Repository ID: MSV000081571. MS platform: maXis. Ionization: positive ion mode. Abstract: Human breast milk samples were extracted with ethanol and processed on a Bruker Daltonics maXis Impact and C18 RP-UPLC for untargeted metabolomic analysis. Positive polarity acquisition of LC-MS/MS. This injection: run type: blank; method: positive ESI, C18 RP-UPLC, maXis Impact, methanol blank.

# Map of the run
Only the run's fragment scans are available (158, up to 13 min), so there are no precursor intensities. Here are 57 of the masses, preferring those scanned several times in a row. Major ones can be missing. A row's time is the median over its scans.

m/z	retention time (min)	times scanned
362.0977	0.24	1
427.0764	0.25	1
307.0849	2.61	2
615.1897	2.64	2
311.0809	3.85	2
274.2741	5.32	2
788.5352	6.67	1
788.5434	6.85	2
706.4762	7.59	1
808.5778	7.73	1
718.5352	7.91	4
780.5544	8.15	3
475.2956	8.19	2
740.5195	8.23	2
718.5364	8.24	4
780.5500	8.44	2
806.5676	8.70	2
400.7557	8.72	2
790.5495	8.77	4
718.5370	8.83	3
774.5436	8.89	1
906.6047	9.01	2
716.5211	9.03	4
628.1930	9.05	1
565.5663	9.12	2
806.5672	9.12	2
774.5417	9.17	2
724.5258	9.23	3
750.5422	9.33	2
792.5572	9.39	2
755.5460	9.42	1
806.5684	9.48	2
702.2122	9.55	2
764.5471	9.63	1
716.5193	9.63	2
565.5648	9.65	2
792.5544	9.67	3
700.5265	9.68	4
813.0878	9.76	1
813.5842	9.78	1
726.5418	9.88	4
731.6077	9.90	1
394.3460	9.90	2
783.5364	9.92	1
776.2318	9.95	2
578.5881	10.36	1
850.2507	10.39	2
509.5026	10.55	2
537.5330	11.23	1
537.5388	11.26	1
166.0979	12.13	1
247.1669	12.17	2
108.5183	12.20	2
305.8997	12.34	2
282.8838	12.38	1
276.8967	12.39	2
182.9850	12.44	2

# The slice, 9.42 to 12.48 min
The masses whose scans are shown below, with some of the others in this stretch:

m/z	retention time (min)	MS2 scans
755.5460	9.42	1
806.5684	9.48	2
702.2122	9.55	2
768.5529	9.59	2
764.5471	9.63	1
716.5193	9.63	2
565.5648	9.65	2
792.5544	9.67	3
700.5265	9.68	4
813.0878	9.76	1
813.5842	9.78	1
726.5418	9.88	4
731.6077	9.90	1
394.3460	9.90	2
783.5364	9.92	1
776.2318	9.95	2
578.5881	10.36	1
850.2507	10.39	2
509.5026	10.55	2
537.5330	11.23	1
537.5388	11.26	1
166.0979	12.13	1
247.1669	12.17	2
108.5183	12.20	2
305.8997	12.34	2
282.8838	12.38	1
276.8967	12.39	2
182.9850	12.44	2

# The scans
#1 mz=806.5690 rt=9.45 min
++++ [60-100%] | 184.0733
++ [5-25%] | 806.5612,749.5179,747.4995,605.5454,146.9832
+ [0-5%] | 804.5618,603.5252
Ion C46H81NO8P+, likely [M+H]+ of C46H80NO8P; structure open. Confidence 0.91. Class: Glycerophospholipids.
Peak formulas, by exact mass: 146.9832: C4H4O4P+; 747.4995: C43H72O8P+; 806.5612: C46H81NO8P+ (precursor)

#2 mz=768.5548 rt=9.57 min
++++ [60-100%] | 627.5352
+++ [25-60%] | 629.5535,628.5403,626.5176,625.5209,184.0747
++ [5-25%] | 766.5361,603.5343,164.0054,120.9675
Ion formula C43H79NO8P+; adduct and structure open. Confidence 0.95. Class: Glycerophospholipids.
Peak formulas, by exact mass: 603.5343: C39H71O4+; 625.5209: C41H69O4+; 627.5352: C41H71O4+; 629.5535: C41H73O4+

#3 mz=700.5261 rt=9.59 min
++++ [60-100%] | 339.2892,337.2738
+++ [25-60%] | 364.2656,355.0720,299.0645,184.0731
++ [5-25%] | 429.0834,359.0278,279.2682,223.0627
Ion formula C39H75NO7P+; adduct and structure open. Confidence 0.97. Class: Glycerophospholipids.
Peak formulas, by exact mass: 279.2682: C19H35O+; 337.2738: C21H37O3+; 339.2892: C21H39O3+

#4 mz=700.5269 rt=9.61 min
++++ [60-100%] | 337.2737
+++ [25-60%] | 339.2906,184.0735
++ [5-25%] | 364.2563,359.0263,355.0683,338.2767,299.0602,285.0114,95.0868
Ion formula C39H75NO7P+; adduct and structure open. Confidence 0.92. Class: Glycerophospholipids.
Peak formulas, by exact mass: 337.2737: C21H37O3+; 339.2906: C21H39O3+

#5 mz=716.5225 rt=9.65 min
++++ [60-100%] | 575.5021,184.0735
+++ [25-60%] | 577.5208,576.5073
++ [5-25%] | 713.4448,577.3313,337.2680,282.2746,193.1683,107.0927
Ion formula C39H75NO8P+; adduct and structure open. Confidence 1.00. Class: Glycerophospholipids.
Peak formulas, by exact mass: 575.5021: C37H67O4+; 577.5208: C37H69O4+

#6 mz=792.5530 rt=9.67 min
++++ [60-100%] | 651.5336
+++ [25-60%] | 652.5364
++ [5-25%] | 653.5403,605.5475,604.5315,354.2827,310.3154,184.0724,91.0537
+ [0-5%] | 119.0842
Ion formula C45H79NO8P+; adduct and structure open. Confidence 0.98. Class: Glycerophospholipids.
Peak formulas, by exact mass: 91.0537: C7H7+; 604.5315: C38H70NO4+; 605.5475: C39H73O4+; 651.5336: C43H71O4+

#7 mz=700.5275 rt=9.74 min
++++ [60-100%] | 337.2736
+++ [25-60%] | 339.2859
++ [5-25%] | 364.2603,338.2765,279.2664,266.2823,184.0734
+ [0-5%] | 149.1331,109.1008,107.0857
Ion C39H75NO7P+, likely [M+H]+ of C39H74NO7P; structure open. Confidence 0.95. Class: Glycerophospholipids.
Peak formulas, by exact mass: 107.0857: C8H11+; 109.1008: C8H13+; 149.1331: C11H17+; 337.2736: C21H37O3+; 364.2603: C18H39NO4P+

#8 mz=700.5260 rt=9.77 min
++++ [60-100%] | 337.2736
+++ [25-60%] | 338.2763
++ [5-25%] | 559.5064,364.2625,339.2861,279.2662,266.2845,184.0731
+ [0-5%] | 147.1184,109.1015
Ion formula C39H75NO7P+; adduct and structure open. Confidence 1.00. Class: Glycerophospholipids.
Peak formulas, by exact mass: 109.1015: C8H13+; 266.2845: C18H36N+; 337.2736: C21H37O3+; 559.5064: C37H67O3+

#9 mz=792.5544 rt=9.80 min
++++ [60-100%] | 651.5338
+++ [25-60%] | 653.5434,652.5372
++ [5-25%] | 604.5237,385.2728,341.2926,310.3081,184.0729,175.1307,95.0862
Ion formula C45H79NO8P+; adduct and structure open. Confidence 0.99. Class: Glycerophospholipids.
Peak formulas, by exact mass: 95.0862: C7H11+; 651.5338: C43H71O4+

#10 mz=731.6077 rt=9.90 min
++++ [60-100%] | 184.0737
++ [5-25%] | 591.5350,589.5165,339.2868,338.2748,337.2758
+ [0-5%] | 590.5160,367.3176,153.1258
Fragments are those of a sphingomyelin. Mass fits SM 36:1;O2, C41H83N2O6P, as [M+H]+.

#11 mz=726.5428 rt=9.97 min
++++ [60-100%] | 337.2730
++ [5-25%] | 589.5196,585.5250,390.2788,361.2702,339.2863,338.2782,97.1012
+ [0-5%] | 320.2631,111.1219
Ion C41H77NO7P+, likely [M+H]+ of C41H76NO7P; structure open. Confidence 0.98. Class: Glycerophospholipids.
Peak formulas, by exact mass: 97.1012: C7H13+; 337.2730: C21H37O3+; 585.5250: C39H69O3+; 589.5196: C38H69O4+

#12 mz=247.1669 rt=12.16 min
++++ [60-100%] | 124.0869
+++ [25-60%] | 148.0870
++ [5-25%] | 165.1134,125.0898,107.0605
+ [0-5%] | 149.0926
Ion formula C12H19N6+; adduct and structure open. This scan alone may not settle the call. Confidence 0.96.
Peak formulas, by exact mass: 107.0605: C6H7N2+; 124.0869: C6H10N3+; 148.0870: C8H10N3+; 165.1134: C8H13N4+

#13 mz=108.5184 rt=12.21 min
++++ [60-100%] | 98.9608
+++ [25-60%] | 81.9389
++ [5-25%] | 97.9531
Reads as inorganic or metal-containing ion. This scan alone may not settle the call. Confidence 0.72.

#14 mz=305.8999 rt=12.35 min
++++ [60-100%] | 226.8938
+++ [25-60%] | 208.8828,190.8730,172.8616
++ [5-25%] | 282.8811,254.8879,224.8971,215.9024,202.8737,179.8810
Reads as inorganic or metal-containing ion. Confidence 0.80.

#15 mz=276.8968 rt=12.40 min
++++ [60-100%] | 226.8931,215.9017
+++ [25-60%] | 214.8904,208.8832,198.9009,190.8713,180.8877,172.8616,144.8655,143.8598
Reads as inorganic or metal-containing ion. Confidence 0.80.

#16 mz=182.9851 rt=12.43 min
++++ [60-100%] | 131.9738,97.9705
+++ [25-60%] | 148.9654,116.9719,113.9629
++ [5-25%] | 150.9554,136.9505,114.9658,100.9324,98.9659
Reads as inorganic or metal-containing ion. Confidence 0.80.

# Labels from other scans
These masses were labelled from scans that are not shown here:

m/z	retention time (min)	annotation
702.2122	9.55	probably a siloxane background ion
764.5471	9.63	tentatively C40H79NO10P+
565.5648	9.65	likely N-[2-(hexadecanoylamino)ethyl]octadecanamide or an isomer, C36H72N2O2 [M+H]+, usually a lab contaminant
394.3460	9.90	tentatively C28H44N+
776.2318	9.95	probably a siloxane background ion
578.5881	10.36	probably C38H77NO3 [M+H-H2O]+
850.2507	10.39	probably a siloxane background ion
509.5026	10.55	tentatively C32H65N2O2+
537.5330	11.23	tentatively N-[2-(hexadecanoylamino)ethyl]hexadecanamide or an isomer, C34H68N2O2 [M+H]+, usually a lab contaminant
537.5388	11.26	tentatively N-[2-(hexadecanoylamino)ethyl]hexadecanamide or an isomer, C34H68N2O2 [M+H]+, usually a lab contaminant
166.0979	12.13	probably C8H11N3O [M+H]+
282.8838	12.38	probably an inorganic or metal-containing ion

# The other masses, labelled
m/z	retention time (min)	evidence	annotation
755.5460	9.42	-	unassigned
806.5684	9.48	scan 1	probably C46H80NO8P [M+H]+
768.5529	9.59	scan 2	C43H79NO8P+
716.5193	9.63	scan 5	C39H75NO8P+
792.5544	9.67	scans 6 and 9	C45H79NO8P+
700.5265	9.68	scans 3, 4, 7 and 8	probably C39H74NO7P [M+H]+
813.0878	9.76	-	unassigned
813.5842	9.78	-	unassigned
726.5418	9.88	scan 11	probably C41H76NO7P [M+H]+
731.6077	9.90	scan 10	SM 36:1;O2, C41H83N2O6P [M+H]+
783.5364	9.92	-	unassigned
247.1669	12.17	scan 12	probably C12H19N6+
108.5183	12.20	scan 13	probably an inorganic or metal-containing ion
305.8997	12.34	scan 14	probably an inorganic or metal-containing ion
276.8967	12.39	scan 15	probably an inorganic or metal-containing ion
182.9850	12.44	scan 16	probably an inorganic or metal-containing ion